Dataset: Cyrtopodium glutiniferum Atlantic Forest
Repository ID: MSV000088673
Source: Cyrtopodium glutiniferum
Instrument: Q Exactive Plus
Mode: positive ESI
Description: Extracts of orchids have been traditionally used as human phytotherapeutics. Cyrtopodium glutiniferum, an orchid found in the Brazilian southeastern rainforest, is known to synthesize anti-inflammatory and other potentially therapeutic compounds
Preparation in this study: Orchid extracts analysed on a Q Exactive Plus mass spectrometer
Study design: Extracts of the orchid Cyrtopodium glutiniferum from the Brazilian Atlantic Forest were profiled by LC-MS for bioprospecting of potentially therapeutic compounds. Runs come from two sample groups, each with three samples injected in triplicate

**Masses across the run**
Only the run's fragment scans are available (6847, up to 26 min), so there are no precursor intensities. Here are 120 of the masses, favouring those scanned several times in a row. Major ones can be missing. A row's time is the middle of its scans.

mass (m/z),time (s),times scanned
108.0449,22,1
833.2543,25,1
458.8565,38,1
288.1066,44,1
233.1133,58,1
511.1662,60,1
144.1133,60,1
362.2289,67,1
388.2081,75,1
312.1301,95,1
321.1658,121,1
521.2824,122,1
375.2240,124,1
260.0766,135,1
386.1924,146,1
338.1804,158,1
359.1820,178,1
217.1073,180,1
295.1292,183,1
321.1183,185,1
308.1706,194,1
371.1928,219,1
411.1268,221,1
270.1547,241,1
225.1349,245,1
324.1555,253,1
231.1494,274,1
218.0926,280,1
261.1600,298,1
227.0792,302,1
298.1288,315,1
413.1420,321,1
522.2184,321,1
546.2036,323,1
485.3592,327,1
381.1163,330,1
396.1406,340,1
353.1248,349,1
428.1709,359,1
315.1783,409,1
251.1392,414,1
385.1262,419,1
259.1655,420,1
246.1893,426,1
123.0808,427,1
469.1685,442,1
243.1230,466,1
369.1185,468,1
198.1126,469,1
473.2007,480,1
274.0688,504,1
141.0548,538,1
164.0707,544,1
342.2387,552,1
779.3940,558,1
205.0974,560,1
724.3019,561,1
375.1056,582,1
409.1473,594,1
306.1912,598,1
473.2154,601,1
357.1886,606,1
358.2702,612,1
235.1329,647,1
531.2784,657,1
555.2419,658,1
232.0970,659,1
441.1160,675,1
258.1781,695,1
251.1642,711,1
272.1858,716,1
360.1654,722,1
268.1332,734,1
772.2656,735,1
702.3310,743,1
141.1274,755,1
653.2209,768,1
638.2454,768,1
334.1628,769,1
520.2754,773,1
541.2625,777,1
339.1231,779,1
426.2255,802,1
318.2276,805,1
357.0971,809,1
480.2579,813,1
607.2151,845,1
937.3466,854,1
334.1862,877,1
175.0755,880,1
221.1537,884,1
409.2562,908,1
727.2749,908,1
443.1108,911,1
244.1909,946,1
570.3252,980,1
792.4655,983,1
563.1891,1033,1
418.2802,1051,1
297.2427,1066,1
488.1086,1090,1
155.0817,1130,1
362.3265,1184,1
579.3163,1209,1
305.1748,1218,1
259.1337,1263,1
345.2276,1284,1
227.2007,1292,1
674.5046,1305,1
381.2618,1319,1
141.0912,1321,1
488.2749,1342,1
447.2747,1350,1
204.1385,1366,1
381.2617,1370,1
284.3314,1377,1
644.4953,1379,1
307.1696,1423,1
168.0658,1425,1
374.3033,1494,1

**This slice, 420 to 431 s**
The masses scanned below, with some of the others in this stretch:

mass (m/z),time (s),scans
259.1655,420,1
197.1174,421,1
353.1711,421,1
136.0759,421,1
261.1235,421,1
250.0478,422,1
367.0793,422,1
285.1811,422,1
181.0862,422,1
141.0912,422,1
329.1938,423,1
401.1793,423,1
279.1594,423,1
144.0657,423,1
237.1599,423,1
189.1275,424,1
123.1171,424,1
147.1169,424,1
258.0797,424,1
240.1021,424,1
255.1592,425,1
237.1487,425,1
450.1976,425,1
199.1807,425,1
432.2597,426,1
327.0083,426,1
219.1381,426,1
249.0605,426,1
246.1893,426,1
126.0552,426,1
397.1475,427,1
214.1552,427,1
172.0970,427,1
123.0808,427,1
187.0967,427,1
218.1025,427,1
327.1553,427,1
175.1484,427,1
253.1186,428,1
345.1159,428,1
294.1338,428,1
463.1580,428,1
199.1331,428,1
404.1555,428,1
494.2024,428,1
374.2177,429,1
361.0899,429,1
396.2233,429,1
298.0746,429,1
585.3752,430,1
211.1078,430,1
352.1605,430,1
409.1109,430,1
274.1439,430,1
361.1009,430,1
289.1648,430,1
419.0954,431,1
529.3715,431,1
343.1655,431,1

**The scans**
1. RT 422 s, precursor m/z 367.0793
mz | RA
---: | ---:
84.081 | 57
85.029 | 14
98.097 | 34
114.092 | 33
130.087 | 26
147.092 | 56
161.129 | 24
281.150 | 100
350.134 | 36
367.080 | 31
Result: Low-mass fragments fit 161.129 C7H17N2O2+, 147.092 C9H11N2+, 130.087 C6H12NO2+, 114.092 C6H12NO+, 98.097 C6H12N+, 85.029 C4H5O2+, 84.081 C5H10N+.

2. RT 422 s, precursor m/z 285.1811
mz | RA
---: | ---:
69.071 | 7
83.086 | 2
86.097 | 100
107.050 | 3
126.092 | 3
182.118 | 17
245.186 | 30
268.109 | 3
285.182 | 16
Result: Ion formula C14H25N2O4+; adduct and structure open. Estimated probability 0.94.
Fragment ions: 69.071 C5H9+; 86.097 C5H12N+; 182.118 C10H16NO2+; 285.182 C14H25N2O4+ (precursor)

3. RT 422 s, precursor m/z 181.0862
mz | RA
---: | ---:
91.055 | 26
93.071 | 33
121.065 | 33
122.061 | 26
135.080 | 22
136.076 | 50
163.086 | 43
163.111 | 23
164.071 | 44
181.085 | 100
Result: Losses from the precursor: CH2O2 to 135.080, C2H4O2 to 121.065. Low-mass fragments fit 136.076 C8H10NO+, 122.061 C7H8NO+, 93.071 C7H9+, 91.055 C7H7+.

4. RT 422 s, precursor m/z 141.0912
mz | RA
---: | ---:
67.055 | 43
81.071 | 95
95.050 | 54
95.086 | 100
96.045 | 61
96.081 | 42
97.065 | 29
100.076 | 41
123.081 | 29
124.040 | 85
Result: Ion C8H13O2+, likely [M+H]+ of C8H12O2; structure open. Estimated probability 0.82.
Fragment ions: 67.055 C5H7+ (loss of C3H6O2); 81.071 C6H9+ (loss of C2H4O2); 95.050 C6H7O+ (loss of C2H6O); 95.086 C7H11+ (loss of CH2O2); 97.065 C6H9O+ (loss of C2H4O); 123.081 C8H11O+ (loss of H2O)

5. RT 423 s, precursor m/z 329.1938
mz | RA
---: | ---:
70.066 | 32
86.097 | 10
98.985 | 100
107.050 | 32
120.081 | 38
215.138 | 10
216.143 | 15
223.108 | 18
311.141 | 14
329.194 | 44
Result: Low-mass fragments fit 120.081 C8H10N+, 107.050 C7H7O+, 86.097 C5H12N+, 70.066 C4H8N+.

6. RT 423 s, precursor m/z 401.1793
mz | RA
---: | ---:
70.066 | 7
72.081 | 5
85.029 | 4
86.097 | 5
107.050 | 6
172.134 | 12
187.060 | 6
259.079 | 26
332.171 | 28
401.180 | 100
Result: Low-mass fragments fit 172.134 C9H18NO2+, 107.050 C7H7O+, 86.097 C5H12N+, 85.029 C4H5O2+, 72.081 C4H10N+, 70.066 C4H8N+.

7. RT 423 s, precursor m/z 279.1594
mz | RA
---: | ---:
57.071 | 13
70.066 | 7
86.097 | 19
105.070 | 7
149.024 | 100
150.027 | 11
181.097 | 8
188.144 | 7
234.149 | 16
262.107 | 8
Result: Low-mass fragments fit 149.024 C8H5O3+, 105.070 C8H9+, 86.097 C5H12N+, 70.066 C4H8N+.

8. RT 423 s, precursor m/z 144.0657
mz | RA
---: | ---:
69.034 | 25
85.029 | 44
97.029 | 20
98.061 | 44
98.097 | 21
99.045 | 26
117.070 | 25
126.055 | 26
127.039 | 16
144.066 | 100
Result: Ion formula C6H10NO3+; adduct and structure open. Estimated probability 0.99.
Fragment ions: 69.034 C4H5O+ (loss of C2H5NO2); 85.029 C4H5O2+ (loss of C2H5NO); 97.029 C5H5O2+ (loss of CH5NO); 98.061 C5H8NO+ (loss of CH2O2); 99.045 C5H7O2+ (loss of CH3NO); 126.055 C6H8NO2+ (loss of H2O); 127.039 C6H7O3+ (loss of NH3); 144.066 C6H10NO3+ (precursor)

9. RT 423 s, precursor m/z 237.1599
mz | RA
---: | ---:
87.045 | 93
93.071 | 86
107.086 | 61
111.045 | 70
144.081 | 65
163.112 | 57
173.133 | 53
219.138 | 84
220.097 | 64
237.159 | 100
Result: Low-mass fragments fit 173.133 C13H17+, 163.112 C11H15O+, 111.045 C6H7O2+, 107.086 C8H11+, 93.071 C7H9+, 87.045 C4H7O2+.

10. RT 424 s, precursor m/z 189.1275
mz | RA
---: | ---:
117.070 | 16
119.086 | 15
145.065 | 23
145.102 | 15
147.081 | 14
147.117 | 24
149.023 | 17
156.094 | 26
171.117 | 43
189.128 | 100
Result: Ion formula C13H17O+; adduct and structure open. Estimated probability 1.00.
Fragment ions: 117.070 C9H9+ (loss of C4H8O); 119.086 C9H11+ (loss of C4H6O); 145.065 C10H9O+ (loss of C3H8); 145.102 C11H13+ (loss of C2H4O); 147.081 C10H11O+ (loss of C3H6); 147.117 C11H15+ (loss of C2H2O); 156.094 C12H12+•; 171.117 C13H15+ (loss of H2O); 189.128 C13H17O+ (precursor)

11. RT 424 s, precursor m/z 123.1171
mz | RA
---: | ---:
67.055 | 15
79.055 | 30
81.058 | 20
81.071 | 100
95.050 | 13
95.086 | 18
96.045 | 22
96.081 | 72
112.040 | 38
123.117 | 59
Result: Ion formula C9H15+; adduct and structure open. May be an in-source fragment.

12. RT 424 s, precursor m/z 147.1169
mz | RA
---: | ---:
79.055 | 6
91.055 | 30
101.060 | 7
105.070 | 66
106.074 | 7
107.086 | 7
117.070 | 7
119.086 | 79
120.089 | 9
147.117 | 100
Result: Ion formula C11H15+; adduct and structure open. Estimated probability 1.00.
Fragment ions: 79.055 C6H7+ (loss of C5H8); 91.055 C7H7+ (loss of C4H8); 105.070 C8H9+ (loss of C3H6); 107.086 C8H11+ (loss of C3H4); 117.070 C9H9+ (loss of C2H6); 119.086 C9H11+ (loss of C2H4); 147.117 C11H15+ (precursor)

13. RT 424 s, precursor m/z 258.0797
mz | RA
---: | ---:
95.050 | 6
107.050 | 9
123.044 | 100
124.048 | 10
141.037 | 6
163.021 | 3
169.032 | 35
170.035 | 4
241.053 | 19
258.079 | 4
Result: Ion formula C11H16NO4S+; adduct and structure open. Estimated probability 1.00. Likely class: Carboxylic acids and derivatives.
Fragment ions: 95.050 C6H7O+; 107.050 C7H7O+; 123.044 C7H7O2+; 141.037 C7H9OS+; 169.032 C8H9O2S+ (loss of C3H7NO2); 241.053 C11H13O4S+ (loss of NH3); 258.079 C11H16NO4S+ (precursor)

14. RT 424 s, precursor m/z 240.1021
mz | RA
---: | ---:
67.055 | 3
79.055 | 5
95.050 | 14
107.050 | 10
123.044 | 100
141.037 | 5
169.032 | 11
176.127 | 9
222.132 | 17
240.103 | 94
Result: Ranked ion formulas (unconfirmed): C15H14NO2+ 0.93. If right, neutral C15H13NO2, [M+H]+. Assuming C15H14NO2+: fragment formulas: 123.044 C7H7O2+, 107.050 C7H7O+, 95.050 C6H7O+, 79.055 C6H7+.

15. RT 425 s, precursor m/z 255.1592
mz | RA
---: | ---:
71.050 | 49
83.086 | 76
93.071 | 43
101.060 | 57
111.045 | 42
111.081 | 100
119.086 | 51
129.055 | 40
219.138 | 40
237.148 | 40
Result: Losses from the precursor: 2 H2O to 219.138. Low-mass fragments fit 129.055 C6H9O3+, 119.086 C9H11+, 111.081 C7H11O+, 111.045 C6H7O2+, 101.060 C5H9O2+, 93.071 C7H9+, 83.086 C6H11+.

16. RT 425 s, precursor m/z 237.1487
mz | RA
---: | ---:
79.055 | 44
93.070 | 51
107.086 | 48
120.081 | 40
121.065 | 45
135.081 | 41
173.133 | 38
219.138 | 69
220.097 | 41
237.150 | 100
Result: Formula only (level 4): ion C14H21O3+; adduct uncertain.
Fragment ions: 79.055 C6H7+; 93.070 C7H9+; 107.086 C8H11+; 121.065 C8H9O+; 135.081 C9H11O+; 173.133 C13H17+ (loss of CH2O2 + H2O); 219.138 C14H19O2+ (loss of H2O); 237.150 C14H21O3+ (precursor)

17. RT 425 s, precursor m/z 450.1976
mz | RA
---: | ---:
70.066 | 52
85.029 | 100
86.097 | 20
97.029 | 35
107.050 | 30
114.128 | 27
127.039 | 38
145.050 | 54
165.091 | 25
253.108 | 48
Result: Ion formula C19H32NO11+; adduct and structure open. Estimated probability 1.00.
Fragment ions: 85.029 C4H5O2+; 97.029 C5H5O2+; 107.050 C7H7O+; 127.039 C6H7O3+; 145.050 C6H9O4+; 165.091 C10H13O2+; 253.108 C13H17O5+

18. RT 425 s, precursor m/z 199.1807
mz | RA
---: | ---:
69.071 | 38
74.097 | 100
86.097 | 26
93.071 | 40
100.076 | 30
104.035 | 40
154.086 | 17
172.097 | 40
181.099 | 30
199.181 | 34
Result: Ion C11H23N2O+, likely [M+H]+ of C11H22N2O; structure open. This scan alone may not settle the call. Estimated probability 0.73.
Fragment ions: 69.071 C5H9+; 74.097 C4H12N+; 86.097 C5H12N+; 93.071 C7H9+; 100.076 C5H10NO+ (loss of C6H13N); 199.181 C11H23N2O+ (precursor)

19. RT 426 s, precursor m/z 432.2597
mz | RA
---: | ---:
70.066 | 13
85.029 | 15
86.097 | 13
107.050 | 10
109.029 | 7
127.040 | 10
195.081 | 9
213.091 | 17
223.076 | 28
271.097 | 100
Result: Ion formula probably C21H38NO8+. This spectrum alone may not be enough to confirm it. Much of the strong signal is not assigned to this ion.

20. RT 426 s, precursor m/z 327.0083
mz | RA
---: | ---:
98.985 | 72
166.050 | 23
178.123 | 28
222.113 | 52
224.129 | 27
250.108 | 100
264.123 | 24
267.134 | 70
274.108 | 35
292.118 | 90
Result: Ion C9H19Cl3O4P+, likely [M+H]+ of C9H18Cl3O4P; structure open. Much of the strong signal is not assigned to this ion.

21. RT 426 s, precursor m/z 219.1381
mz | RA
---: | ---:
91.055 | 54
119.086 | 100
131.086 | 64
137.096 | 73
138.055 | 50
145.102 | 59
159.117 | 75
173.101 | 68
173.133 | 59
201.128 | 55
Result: Ion formula C14H19O2+; adduct and structure open. Estimated probability 0.99.
Fragment ions: 91.055 C7H7+; 119.086 C9H11+; 131.086 C10H11+ (loss of C4H8O2); 137.096 C9H13O+ (loss of C5H6O); 145.102 C11H13+ (loss of C3H6O2); 159.117 C12H15+ (loss of C2H4O2); 173.133 C13H17+ (loss of CH2O2); 201.128 C14H17O+ (loss of H2O)

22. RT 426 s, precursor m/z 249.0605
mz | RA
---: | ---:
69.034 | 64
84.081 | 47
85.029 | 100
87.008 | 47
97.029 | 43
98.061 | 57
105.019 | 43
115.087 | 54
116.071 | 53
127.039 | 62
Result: Losses from the precursor: C6H10O5 to 87.008. Low-mass fragments fit 127.039 C6H7O3+, 105.019 C3H5O4+, 98.061 C5H8NO+, 97.029 C5H5O2+, 87.008 C3H3O3+, 85.029 C4H5O2+.

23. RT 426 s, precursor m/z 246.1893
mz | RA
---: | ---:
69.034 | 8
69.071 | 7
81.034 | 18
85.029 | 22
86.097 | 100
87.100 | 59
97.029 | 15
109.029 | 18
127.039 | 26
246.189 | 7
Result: Low-mass fragments fit 86.097 C5H12N+, 69.071 C5H9+.

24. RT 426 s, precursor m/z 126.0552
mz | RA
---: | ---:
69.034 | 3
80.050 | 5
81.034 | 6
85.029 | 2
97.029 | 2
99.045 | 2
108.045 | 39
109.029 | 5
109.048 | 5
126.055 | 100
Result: Ion formula C6H8NO2+; adduct and structure open. Estimated probability 1.00.
Fragment ions: 69.034 C4H5O+ (loss of C2H3NO); 80.050 C5H6N+ (loss of CH2O2); 81.034 C5H5O+ (loss of CH3NO); 85.029 C4H5O2+ (loss of C2H3N); 97.029 C5H5O2+ (loss of CH3N); 99.045 C5H7O2+ (loss of HCN); 108.045 C6H6NO+ (loss of H2O); 109.029 C6H5O2+ (loss of NH3); 126.055 C6H8NO2+ (precursor)

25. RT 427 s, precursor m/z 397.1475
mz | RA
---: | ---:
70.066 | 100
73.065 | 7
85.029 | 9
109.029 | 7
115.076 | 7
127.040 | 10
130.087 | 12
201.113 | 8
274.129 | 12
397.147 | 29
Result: Low-mass fragments fit 130.087 C6H12NO2+, 127.040 C6H7O3+, 115.076 C6H11O2+, 109.029 C6H5O2+, 85.029 C4H5O2+, 73.065 C4H9O+.

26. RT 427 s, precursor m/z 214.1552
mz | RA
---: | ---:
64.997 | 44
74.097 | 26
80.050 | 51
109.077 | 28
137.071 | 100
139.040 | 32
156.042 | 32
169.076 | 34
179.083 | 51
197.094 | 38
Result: Ion formula probably C10H20N3O2+. This spectrum alone may not be enough to confirm it. Estimated probability 0.78.
Candidates for C10H19N3O2 [M+H]+, with the chance of each: 0.09 N-(3-carboxypropyl)-N-(3-methyl-2-butenyl) guanidine, CC(C)=CCN(CCCC(=O)O)C(=N)N; 0.04 CC(C)=CCNC(N)=NCCCC(=O)O; 0.03 CC(C)=CCOC(=O)CCCN=C(N)N (in silico); 0.84 not listed
Fragment ions: 74.097 C4H12N+; 80.050 C5H6N+; 109.077 C6H9N2+; 137.071 C7H9N2O+

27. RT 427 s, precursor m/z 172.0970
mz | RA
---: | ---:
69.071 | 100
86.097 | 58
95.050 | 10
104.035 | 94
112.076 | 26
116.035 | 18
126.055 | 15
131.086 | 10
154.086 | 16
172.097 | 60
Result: Ion formula C8H14NO3+; adduct and structure open. May be an in-source fragment. Estimated probability 1.00.
Fragment ions: 69.071 C5H9+; 86.097 C5H12N+ (loss of C3H2O3); 95.050 C6H7O+ (loss of C2H7NO2); 104.035 C3H6NO3+ (loss of C5H8); 112.076 C6H10NO+ (loss of C2H4O2); 116.035 C4H6NO3+ (loss of C4H8); 126.055 C6H8NO2+ (loss of C2H6O); 154.086 C8H12NO2+ (loss of H2O); 172.097 C8H14NO3+ (precursor)

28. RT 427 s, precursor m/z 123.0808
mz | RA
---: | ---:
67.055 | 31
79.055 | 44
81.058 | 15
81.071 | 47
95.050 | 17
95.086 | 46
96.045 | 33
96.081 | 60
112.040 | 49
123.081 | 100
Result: Appears at about the same time as scan 4, and together they fit one molecule, C8H12O2, as [M+H]+ there and [M+H-H2O]+ here. So this ion is probably C8H11O+.
Fragment ions: 67.055 C5H7+ (loss of C3H4O); 79.055 C6H7+ (loss of C2H4O); 81.071 C6H9+ (loss of C2H2O); 95.050 C6H7O+ (loss of C2H4); 95.086 C7H11+ (loss of CO); 123.081 C8H11O+ (precursor)

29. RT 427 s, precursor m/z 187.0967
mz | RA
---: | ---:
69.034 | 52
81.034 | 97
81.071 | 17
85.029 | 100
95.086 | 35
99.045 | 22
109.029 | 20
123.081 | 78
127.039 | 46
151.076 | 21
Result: Ion formula C9H15O4+; adduct and structure open. Estimated probability 0.99.
Fragment ions: 69.034 C4H5O+; 81.034 C5H5O+; 81.071 C6H9+; 85.029 C4H5O2+; 95.086 C7H11+ (loss of C2H4O4); 99.045 C5H7O2+ (loss of C4H8O2); 109.029 C6H5O2+; 123.081 C8H11O+ (loss of CH2O2 + H2O); 127.039 C6H7O3+ (loss of C3H8O); 151.076 C9H11O2+ (loss of 2 H2O)

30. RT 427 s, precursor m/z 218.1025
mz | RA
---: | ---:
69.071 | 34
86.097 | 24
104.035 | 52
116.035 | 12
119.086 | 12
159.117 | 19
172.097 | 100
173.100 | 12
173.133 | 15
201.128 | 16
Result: Ion C9H16NO5+, likely [M+H]+ of C9H15NO5; structure open. Estimated probability 0.99.
Candidates for C9H15NO5 [M+H]+, with the chance of each: 0.17 2-[(2-carboxyacetyl)amino]-3-methylpentanoic acid, CCC(C)C(NC(=O)CC(=O)O)C(=O)O (in silico); 0.83 not listed
Fragment ions: 69.071 C5H9+; 86.097 C5H12N+; 104.035 C3H6NO3+; 116.035 C4H6NO3+; 172.097 C8H14NO3+ (loss of CH2O2)

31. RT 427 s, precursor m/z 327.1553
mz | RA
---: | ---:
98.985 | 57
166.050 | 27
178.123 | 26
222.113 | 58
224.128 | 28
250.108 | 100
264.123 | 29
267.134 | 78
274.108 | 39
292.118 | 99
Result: Ion formula probably C15H23N2O6+. Estimated probability 0.52.
Fragment ions: 166.050 C8H8NO3+; 178.123 C11H16NO+; 222.113 C12H16NO3+; 224.128 C12H18NO3+; 250.108 C13H16NO4+ (loss of C2H7NO2); 264.123 C14H18NO4+ (loss of CH5NO2); 267.134 C13H19N2O4+ (loss of C2H4O2); 274.108 C15H16NO4+ (loss of 2 H2O + NH3); 292.118 C15H18NO5+ (loss of H2O + NH3)

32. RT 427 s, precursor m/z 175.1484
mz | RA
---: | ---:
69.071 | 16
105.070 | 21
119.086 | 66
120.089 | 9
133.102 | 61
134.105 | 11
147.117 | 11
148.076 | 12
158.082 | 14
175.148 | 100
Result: Ion formula C13H19+; adduct and structure open. Estimated probability 1.00.
Candidates for C13H20O [M+H-H2O]+, with the chance of each: 0.12 2,5,5-trimethyl-1,3,6,7-tetrahydronaphthalen-2-ol, CC1(O)CC=C2C(=CCCC2(C)C)C1; 0.03 CC1=CC2=CC(O)CC(C)(C)C2CC1 (in silico); 0.85 not listed
Fragment ions: 69.071 C5H9+; 105.070 C8H9+ (loss of C5H10); 119.086 C9H11+ (loss of C4H8); 133.102 C10H13+ (loss of C3H6); 147.117 C11H15+ (loss of C2H4); 175.148 C13H19+ (precursor)

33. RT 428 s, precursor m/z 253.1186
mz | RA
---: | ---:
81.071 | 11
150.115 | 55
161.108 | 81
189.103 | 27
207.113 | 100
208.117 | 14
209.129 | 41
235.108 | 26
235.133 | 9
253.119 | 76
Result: Ion C12H17N2O4+, likely [M+H]+ of C12H16N2O4; structure open. Estimated probability 0.94.
Candidates for C12H16N2O4 [M+H]+, with the chance of each: 0.42 3-ethyl-2,5-pyrazinedipropanoic acid, CCc1nc(CCC(=O)O)cnc1CCC(=O)O; 0.58 not listed
Fragment ions: 81.071 C6H9+; 150.115 C9H14N2+•; 161.108 C10H13N2+ (loss of C2H4O4); 189.103 C11H13N2O+ (loss of CH2O2 + H2O); 207.113 C11H15N2O2+ (loss of CH2O2); 209.129 C11H17N2O2+ (loss of CO2); 235.108 C12H15N2O3+ (loss of H2O); 253.119 C12H17N2O4+ (precursor)

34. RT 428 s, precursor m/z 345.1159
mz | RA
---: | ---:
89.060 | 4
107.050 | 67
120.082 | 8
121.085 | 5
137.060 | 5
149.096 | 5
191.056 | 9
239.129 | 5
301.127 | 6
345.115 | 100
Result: Low-mass fragments fit 120.082 C8H10N+, 107.050 C7H7O+, 89.060 C4H9O2+.

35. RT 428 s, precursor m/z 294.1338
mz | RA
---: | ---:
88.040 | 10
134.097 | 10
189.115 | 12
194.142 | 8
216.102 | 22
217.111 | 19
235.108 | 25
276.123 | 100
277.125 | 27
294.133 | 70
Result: Ion C15H20NO5+, likely [M+H]+ of C15H19NO5; structure open.

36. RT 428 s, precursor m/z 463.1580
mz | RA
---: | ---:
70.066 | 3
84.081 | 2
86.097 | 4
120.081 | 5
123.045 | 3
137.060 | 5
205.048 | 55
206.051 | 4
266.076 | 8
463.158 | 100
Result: Ion formula probably C21H28NaO10+. This spectrum alone may not be enough to confirm it. Estimated probability 0.79.
Candidates for C21H28O10 [M+Na]+, with the chance of each: 0.45 COc1cc(C(O)C(CO)Oc2c(OC)cc(C(O)C(O)CO)cc2OC)ccc1O; 0.55 not listed
Fragment ions: 123.045 C7H7O2+; 137.060 C8H9O2+; 205.048 C9H10NaO4+; 463.158 C21H28NaO10+ (precursor)

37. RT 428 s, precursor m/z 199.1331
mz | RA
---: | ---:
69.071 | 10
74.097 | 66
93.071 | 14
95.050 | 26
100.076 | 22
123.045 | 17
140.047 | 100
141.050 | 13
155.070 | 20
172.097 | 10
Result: Ion C11H19O3+, likely [M+H]+ of C11H18O3; structure open.

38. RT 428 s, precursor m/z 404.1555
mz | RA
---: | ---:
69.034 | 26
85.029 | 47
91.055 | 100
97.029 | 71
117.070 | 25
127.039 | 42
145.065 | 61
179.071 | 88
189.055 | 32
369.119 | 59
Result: Ion C17H26NO10+, likely [M+NH4]+ of C17H22O10; structure open. Estimated probability 0.99.
Fragment ions: 69.034 C4H5O+; 85.029 C4H5O2+; 91.055 C7H7+; 97.029 C5H5O2+; 117.070 C9H9+; 127.039 C6H7O3+; 145.065 C10H9O+; 179.071 C10H11O3+; 189.055 C11H9O3+; 369.119 C17H21O9+ (loss of H2O + NH3)

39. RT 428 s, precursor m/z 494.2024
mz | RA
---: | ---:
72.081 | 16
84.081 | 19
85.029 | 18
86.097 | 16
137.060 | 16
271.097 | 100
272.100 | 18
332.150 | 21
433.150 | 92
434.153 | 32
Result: Losses from the precursor: C6H10O5 to 332.150. Low-mass fragments fit 86.097 C5H12N+, 85.029 C4H5O2+, 84.081 C5H10N+, 72.081 C4H10N+.

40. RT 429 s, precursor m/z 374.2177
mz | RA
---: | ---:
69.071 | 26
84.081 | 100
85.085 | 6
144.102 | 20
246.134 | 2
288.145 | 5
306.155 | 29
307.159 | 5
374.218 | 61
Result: Ion formula probably C18H32NO7+. Estimated probability 0.66.
Fragment ions: 69.071 C5H9+; 84.081 C5H10N+; 144.102 C7H14NO2+; 288.145 C13H22NO6+ (loss of C5H10O); 306.155 C13H24NO7+ (loss of C5H8); 374.218 C18H32NO7+ (precursor)

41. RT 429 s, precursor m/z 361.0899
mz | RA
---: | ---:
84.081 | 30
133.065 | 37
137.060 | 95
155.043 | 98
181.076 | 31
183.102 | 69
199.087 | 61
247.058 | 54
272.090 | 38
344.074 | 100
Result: Low-mass fragments fit 84.081 C5H10N+.

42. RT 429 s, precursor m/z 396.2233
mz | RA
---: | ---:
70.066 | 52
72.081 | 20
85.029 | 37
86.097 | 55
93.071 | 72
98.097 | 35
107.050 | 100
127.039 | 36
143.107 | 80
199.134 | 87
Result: Ranked ion formulas (unconfirmed): C17H34NO9+ 0.77. Assuming C17H34NO9+: assigned ions: 199.134 C11H19O3+, 143.107 C8H15O2+, 127.039 C6H7O3+, 107.050 C7H7O+, 93.071 C7H9+, 85.029 C4H5O2+.

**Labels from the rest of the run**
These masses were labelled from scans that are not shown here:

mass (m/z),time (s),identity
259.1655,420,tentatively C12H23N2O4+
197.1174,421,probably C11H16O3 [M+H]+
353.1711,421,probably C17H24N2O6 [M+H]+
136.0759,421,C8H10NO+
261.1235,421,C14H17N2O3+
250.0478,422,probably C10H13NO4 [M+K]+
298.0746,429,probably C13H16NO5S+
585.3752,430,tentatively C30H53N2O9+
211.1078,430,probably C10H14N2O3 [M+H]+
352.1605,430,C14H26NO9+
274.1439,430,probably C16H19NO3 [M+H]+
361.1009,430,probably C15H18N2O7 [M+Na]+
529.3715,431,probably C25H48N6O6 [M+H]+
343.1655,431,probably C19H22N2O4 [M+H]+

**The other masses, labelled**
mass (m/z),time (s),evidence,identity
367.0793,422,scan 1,unlabelled
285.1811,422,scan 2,C14H25N2O4+
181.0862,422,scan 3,unlabelled
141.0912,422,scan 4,probably C8H12O2 [M+H]+
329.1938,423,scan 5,unlabelled
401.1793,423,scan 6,unlabelled
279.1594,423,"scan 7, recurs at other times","unlabelled (perhaps background, or a peak's tail)"
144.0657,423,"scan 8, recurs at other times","C6H10NO3+ (perhaps background, or a peak's tail)"
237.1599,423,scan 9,unlabelled
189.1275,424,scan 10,C13H17O+
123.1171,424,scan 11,probably C9H15+
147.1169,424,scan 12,C11H15+
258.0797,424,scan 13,C11H16NO4S+
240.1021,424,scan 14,unlabelled
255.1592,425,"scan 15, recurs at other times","unlabelled (perhaps background, or a peak's tail)"
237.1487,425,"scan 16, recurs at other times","C14H21O3+ (perhaps background, or a peak's tail)"
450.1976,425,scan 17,C19H32NO11+
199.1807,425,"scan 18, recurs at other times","probably C11H22N2O [M+H]+ (perhaps background, or a peak's tail)"
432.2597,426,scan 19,tentatively C21H38NO8+ (the spectrum may be mixed)
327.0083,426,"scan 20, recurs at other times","probably C9H18Cl3O4P [M+H]+ (the spectrum may be mixed) (perhaps background, or a peak's tail)"
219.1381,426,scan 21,C14H19O2+
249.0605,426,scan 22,unlabelled
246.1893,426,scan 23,unlabelled
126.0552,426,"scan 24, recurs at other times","C6H8NO2+ (perhaps background, or a peak's tail)"
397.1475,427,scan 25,unlabelled
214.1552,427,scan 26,tentatively C10H20N3O2+
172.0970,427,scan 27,C8H14NO3+
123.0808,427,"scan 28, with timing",probably [M+H-H2O]+ of the molecule that gives 141.0912 (C8H12O2)
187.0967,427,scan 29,C9H15O4+
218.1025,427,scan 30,probably C9H15NO5 [M+H]+
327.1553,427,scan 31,tentatively C15H23N2O6+
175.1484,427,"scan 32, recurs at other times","C13H19+ (perhaps background, or a peak's tail)"
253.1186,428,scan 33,probably C12H16N2O4 [M+H]+
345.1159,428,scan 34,unlabelled
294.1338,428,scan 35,probably C15H19NO5 [M+H]+
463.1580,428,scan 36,tentatively C21H28NaO10+
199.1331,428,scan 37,probably C11H18O3 [M+H]+
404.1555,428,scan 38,probably C17H22O10 [M+NH4]+
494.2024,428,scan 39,unlabelled
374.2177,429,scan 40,tentatively C18H32NO7+
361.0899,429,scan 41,unlabelled
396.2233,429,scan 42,unlabelled
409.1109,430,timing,probably [M+Na]+ of the molecule that gives 404.1555 (C17H22O10)
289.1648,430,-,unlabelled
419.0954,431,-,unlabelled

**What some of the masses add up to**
- At 422 s, 2 masses probably come from one molecule, C8H12O2: 141.0912 [M+H]+ and 123.0808 [M+H-H2O]+.
- At 428 s, 2 masses probably come from one molecule, C17H22O10: 404.1555 [M+NH4]+ and 409.1109 [M+Na]+.